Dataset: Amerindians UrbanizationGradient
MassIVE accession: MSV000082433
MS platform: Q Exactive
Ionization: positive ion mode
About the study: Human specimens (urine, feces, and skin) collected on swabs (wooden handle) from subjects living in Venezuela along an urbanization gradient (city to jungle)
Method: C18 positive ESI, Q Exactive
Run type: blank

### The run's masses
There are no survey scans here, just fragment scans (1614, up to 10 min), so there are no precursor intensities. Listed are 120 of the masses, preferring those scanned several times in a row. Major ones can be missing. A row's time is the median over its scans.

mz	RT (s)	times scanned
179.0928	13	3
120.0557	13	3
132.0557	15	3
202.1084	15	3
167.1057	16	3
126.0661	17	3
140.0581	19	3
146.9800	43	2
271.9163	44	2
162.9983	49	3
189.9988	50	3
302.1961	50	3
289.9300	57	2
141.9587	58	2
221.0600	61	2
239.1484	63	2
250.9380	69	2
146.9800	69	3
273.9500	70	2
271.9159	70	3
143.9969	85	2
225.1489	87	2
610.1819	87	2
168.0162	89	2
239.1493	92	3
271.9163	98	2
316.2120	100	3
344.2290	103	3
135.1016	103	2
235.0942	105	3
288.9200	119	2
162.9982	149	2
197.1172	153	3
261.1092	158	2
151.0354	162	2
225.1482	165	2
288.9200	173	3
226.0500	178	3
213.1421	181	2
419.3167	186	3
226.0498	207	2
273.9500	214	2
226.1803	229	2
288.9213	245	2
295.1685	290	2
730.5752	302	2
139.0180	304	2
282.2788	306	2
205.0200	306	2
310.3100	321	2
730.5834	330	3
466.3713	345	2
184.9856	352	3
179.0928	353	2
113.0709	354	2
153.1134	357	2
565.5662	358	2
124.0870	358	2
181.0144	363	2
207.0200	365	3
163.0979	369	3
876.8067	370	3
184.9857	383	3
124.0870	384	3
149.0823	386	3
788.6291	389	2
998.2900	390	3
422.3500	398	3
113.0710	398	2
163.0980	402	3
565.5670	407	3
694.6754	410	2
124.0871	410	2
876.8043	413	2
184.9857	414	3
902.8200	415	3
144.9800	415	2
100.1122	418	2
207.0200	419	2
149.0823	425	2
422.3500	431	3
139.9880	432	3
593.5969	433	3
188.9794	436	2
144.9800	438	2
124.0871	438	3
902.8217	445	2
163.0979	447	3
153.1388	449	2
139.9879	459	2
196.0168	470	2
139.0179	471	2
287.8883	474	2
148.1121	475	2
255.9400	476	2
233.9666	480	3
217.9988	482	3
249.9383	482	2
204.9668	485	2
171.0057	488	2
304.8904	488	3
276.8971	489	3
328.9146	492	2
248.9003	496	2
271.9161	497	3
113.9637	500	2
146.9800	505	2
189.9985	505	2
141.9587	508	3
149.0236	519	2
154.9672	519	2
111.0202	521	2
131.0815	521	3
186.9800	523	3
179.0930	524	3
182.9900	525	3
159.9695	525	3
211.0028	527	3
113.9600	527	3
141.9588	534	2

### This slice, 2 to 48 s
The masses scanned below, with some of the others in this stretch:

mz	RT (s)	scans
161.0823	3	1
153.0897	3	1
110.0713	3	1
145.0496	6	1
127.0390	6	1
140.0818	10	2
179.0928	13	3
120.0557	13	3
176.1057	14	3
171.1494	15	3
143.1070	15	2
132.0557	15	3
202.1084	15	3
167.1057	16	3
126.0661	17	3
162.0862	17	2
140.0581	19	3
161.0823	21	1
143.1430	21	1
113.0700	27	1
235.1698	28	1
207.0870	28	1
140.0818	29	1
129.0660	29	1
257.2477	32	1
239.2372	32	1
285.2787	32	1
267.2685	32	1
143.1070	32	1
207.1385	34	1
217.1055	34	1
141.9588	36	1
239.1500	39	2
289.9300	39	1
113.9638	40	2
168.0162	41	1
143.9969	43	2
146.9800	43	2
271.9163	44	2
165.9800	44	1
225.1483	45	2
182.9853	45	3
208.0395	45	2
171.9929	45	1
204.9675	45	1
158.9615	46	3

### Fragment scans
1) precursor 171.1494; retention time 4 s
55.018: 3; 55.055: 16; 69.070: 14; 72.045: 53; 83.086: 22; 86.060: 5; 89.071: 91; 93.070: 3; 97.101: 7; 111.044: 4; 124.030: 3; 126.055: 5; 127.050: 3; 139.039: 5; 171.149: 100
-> C9H19N2O+; most likely C9H18N2O as [M+H]+. No structure assigned.
Peaks:
171.149 C9H19N2O+ precursor
97.101 C7H13+ (C2H6N2O lost)
89.071 C3H9N2O+ (C6H10 lost)
86.060 C4H8NO+ (C5H11N lost)
83.086 C6H11+ (C3H8N2O lost)
72.045 C3H6NO+ (C6H13N lost)
69.070 C5H9+ (C4H10N2O lost)
55.055 C4H7+ (C5H12N2O lost)
Chance of each structure for C9H18N2O [M+H]+:
3-Cyclohexyl-1,1-dimethylurea, CN(C)C(=O)NC1CCCCC1, p=27%
other, p=73%

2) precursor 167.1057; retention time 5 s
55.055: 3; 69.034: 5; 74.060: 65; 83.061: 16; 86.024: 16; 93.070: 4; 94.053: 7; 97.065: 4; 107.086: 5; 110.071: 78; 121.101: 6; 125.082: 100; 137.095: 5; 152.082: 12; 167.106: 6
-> Low-mass fragments fit 125.082 C5H9N4+, 121.101 C9H13+, 110.071 C5H8N3+. No confident formula. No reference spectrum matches.

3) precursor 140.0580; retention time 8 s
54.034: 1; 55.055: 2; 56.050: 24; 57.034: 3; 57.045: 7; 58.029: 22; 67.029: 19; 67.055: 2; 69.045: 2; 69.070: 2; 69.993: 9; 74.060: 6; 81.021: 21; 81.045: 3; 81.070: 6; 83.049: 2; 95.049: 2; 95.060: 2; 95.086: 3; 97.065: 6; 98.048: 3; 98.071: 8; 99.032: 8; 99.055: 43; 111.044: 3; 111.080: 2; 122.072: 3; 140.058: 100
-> Low-mass fragments fit 111.044 C6H7O2+, 99.055 C4H7N2O+, 81.045 C4H5N2+, 74.060 C3H8NO+, 67.055 C5H7+, 67.029 C3H3N2+, 57.045 C2H5N2+. No confident formula. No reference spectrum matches.

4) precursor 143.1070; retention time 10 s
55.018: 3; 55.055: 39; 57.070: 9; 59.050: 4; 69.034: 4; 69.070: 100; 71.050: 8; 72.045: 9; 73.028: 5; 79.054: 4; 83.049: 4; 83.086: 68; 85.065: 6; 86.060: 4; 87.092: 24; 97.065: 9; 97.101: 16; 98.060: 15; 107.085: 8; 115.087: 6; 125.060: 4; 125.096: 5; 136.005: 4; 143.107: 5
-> C8H15O2+; most likely C8H14O2 as [M+H]+. No structure assigned.
Peaks:
143.107 C8H15O2+ precursor
125.096 C8H13O+ (H2O lost)
107.085 C8H11+ (2 H2O lost)
97.101 C7H13+ (CH2O2 lost)
97.065 C6H9O+ (C2H6O lost)
85.065 C5H9O+ (C3H6O lost)
83.086 C6H11+ (C2H4O2 lost)
83.049 C5H7O+ (C3H8O lost)
73.028 C3H5O2+ (C5H10 lost)
71.050 C4H7O+ (C4H8O lost)
69.070 C5H9+ (C3H6O2 lost)
69.034 C4H5O+ (C4H10O lost)
57.070 C4H9+ (C4H6O2 lost)
55.055 C4H7+ (C4H8O2 lost)

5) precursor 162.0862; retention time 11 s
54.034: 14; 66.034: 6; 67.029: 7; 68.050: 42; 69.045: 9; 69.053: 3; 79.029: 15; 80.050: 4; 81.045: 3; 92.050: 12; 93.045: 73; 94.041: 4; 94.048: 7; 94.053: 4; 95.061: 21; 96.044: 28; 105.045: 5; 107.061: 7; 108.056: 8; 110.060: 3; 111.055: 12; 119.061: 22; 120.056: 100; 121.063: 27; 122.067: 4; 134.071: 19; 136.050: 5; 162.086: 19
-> C8H9N4+; most likely C8H8N4 as [M+H]+. No structure assigned. The selected precursor is its M+1 isotope peak.

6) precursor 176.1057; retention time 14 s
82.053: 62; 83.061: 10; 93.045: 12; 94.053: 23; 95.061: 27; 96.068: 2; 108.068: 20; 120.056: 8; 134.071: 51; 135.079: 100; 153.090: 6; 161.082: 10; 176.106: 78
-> Low-mass fragments fit 161.082 C8H9N4+, 134.071 C7H8N3+, 120.056 C6H6N3+. No confident formula. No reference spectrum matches.

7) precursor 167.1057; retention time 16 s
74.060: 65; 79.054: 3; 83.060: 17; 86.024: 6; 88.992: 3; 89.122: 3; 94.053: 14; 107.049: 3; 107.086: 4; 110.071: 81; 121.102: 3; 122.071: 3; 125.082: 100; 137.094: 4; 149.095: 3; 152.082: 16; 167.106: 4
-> Low-mass fragments fit 152.082 C7H10N3O+, 125.082 C5H9N4+, 110.071 C5H8N3+. No confident formula. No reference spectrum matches.

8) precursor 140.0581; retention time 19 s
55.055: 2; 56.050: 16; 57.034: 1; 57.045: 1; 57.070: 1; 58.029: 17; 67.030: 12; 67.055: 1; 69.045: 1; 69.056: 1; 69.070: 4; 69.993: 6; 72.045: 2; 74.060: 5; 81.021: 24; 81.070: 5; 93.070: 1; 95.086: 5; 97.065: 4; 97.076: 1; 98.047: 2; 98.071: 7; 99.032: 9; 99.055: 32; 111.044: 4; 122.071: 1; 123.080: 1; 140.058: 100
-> Low-mass fragments fit 111.044 C6H7O2+, 99.055 C4H7N2O+, 74.060 C3H8NO+, 72.045 C3H6NO+, 67.030 C3H3N2+. No confident formula. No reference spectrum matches.

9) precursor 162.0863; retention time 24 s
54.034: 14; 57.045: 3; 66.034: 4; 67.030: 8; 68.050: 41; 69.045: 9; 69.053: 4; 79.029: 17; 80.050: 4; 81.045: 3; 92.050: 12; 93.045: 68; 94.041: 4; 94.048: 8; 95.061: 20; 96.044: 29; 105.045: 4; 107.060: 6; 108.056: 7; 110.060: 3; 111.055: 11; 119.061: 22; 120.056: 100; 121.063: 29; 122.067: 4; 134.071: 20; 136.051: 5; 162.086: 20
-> The ion is C8H9N4+. The selected precursor is its M+1 isotope peak.

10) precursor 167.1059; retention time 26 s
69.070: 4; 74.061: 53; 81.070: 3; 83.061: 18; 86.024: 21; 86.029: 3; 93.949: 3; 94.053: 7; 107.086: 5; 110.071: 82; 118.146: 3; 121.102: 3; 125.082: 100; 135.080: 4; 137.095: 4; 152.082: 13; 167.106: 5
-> Ion formula probably C10H15O2+. This scan alone may not settle the call. Some main peaks are unassigned, so the spectrum may be mixed.

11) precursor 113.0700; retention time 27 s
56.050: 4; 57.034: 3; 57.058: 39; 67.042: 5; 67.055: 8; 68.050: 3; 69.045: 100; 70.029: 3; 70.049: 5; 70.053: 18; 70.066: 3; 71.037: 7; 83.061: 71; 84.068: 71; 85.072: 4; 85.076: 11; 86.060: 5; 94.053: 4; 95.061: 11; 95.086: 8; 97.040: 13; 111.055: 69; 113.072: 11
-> Precursor loses H2O to 95.061, CO to 85.076. Low-mass fragments fit 111.055 C5H7N2O+, 97.040 C4H5N2O+, 95.061 C5H7N2+, 86.060 C4H8NO+, 85.076 C4H9N2+, 83.061 C4H7N2+, 69.045 C3H5N2+, 67.055 C5H7+. No confident formula. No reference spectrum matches.

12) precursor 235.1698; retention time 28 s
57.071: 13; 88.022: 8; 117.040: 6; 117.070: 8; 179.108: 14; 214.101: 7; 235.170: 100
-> [M+H]+ of C15H22O2; best candidate, uncertain: 3,5-Ditert-butyl-4-hydroxybenzaldehyde, CC(C)(C)c1cc(C=O)cc(C(C)(C)C)c1O.
Peaks:
235.170 C15H23O2+ precursor
179.108 C11H15O2+ (C4H8 lost)
117.070 C9H9+ (C6H14O2 lost)
57.071 C4H9+ (C11H14O2 lost)
Chance of each structure for C15H22O2 [M+H]+:
3,5-Ditert-butyl-4-hydroxybenzaldehyde, CC(C)(C)c1cc(C=O)cc(C(C)(C)C)c1O, p=53%
3,5-Di-tert-butylsalicylaldehyde, CC(C)(C)c1cc(C=O)c(O)c(C(C)(C)C)c1, p=13%
other, p=34%

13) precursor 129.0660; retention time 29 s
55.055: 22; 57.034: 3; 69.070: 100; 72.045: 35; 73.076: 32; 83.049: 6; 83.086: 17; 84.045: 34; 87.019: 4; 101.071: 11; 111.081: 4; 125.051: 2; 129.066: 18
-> C5H9N2O2+; most likely C5H8N2O2 as [M+H]+. No structure assigned.
Peaks:
129.066 C5H9N2O2+ precursor
101.071 C4H9N2O+ (CO lost)
84.045 C4H6NO+ (CH3NO lost)
73.076 C3H9N2+ (C2O2 lost)
72.045 C3H6NO+ (C2H3NO lost)
55.055 C4H7+ (CH2N2O2 lost)

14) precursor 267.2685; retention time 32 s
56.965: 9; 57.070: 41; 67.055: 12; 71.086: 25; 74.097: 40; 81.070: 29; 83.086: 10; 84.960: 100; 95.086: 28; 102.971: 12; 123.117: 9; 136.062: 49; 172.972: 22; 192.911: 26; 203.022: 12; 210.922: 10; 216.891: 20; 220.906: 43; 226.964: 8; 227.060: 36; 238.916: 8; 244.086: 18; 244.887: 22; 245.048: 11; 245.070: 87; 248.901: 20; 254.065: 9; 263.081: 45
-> Ion formula probably C18H35O+. Some main peaks are unassigned, so the spectrum may be mixed.

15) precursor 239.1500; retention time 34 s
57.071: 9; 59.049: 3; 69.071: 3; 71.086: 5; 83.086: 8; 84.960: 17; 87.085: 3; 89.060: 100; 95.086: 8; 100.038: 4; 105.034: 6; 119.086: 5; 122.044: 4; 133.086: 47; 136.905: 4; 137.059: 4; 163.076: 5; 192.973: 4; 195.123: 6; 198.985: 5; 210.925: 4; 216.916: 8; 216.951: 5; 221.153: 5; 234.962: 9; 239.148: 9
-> [M+H]+ of C10H22O6, probably pentaethylene glycol, OCCOCCOCCOCCOCCO. Likely class: Organooxygen compounds.
Peaks:
239.148 C10H23O6+ precursor
195.123 C8H19O5+ (C2H4O lost)
133.086 C6H13O3+ from *CCOCCOCCO
119.086 C9H11+
105.034 C7H5O+
95.086 C7H11+
89.060 C4H9O2+ from *CCOCCO
83.086 C6H11+
71.086 C5H11+ (C5H12O6 lost)
57.071 C4H9+ (C6H14O6 lost)
Chance of each structure for C10H22O6 [M+H]+:
pentaethylene glycol, OCCOCCOCCOCCOCCO, p=75%
other, p=25%

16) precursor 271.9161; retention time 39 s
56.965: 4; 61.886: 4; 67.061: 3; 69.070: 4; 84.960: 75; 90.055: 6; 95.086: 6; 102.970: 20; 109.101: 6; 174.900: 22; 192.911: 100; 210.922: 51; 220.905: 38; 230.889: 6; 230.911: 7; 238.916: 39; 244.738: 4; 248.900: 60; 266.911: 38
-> Likely inorganic or metal-containing ion.

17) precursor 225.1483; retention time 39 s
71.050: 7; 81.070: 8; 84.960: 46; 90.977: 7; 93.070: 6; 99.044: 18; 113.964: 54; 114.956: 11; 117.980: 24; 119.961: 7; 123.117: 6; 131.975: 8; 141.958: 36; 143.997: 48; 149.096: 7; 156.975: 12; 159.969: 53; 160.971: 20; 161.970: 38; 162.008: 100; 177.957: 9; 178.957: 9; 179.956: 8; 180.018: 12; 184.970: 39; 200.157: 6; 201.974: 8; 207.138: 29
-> Ion formula probably C13H21O3+. This scan alone may not settle the call. Some main peaks are unassigned, so the spectrum may be mixed.

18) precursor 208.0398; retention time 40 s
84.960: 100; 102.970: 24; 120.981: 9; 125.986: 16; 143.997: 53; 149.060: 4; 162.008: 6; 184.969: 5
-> Likely calcium adduct ion: CaC7H10N3O2+.

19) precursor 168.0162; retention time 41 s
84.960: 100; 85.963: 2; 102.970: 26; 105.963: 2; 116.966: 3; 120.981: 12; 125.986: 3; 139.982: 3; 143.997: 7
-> Likely inorganic or metal-containing ion.

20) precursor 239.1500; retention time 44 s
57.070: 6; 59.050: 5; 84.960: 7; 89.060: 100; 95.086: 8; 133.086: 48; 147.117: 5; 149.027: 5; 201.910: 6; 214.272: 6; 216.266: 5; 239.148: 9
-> [M+H]+ of C10H22O6, probably pentaethylene glycol, OCCOCCOCCOCCOCCO. Likely class: Organooxygen compounds.
Peaks:
239.148 C10H23O6+ precursor
133.086 C6H13O3+ from *CCOCCOCCO
95.086 C7H11+
89.060 C4H9O2+ from *CCOCCO
59.050 C3H7O+ (C7H16O5 lost)
57.070 C4H9+ (C6H14O6 lost)
Chance of each structure for C10H22O6 [M+H]+:
pentaethylene glycol, OCCOCCOCCOCCOCCO, p=87%
other, p=13%

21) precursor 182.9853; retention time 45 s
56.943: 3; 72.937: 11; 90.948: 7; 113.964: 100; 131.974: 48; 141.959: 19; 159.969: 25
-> Likely inorganic or metal-containing ion.

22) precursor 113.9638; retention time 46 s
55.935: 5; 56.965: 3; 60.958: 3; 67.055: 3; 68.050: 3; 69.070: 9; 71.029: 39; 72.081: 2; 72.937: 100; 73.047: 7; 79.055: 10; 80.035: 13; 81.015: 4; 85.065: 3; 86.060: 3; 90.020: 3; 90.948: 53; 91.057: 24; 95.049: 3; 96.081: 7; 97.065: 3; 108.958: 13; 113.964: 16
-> Likely iron adduct ion: FeC2H4NO+.

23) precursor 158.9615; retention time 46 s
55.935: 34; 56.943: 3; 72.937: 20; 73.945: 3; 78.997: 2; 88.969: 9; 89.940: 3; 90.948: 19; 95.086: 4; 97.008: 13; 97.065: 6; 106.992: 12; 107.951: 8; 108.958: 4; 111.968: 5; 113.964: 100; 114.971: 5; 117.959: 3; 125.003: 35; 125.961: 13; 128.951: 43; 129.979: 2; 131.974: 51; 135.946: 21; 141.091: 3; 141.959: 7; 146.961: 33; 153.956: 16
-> Likely salt cluster ion.

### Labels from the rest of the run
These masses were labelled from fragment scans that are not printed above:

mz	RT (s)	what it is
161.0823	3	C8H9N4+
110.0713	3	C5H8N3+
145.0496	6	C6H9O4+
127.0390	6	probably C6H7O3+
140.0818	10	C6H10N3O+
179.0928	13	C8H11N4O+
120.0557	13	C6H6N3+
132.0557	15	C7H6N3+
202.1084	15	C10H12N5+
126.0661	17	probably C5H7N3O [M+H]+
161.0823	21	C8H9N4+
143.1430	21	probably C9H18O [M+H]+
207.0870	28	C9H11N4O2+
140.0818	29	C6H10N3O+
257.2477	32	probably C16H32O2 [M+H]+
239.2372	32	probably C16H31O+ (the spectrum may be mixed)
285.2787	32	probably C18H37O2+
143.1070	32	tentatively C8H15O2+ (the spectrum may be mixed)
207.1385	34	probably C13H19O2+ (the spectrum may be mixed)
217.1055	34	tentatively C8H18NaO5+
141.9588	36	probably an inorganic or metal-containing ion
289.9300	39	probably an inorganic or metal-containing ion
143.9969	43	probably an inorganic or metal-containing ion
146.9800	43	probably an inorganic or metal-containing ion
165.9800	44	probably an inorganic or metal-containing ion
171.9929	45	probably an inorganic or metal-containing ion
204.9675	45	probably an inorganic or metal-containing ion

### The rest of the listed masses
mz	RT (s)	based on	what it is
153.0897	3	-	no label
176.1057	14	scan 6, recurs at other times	no label (perhaps background, or a peak's tail)
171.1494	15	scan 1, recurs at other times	probably C9H18N2O [M+H]+ (perhaps background, or a peak's tail)
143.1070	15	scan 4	probably C8H14O2 [M+H]+
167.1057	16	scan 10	tentatively C10H15O2+ (the spectrum may be mixed)
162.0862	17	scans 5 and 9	perhaps an isotope peak of C8H9N4+
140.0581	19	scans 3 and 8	no label
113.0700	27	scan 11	no label
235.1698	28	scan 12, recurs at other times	tentatively 3,5-Ditert-butyl-4-hydroxybenzaldehyde, C15H22O2 [M+H]+, usually a lab contaminant (perhaps background, or a peak's tail)
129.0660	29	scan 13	probably C5H8N2O2 [M+H]+
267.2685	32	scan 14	tentatively C18H35O+ (the spectrum may be mixed)
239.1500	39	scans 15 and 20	likely pentaethylene glycol, C10H22O6 [M+H]+, usually a lab contaminant
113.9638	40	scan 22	probably an iron adduct ion
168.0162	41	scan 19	probably an inorganic or metal-containing ion
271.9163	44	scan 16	probably an inorganic or metal-containing ion
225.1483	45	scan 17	tentatively C13H21O3+ (the spectrum may be mixed)
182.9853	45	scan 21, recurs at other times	probably an inorganic or metal-containing ion (perhaps background, or a peak's tail)
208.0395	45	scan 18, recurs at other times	probably a calcium adduct ion (perhaps background, or a peak's tail)
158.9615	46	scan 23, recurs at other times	probably a salt cluster ion (perhaps background, or a peak's tail)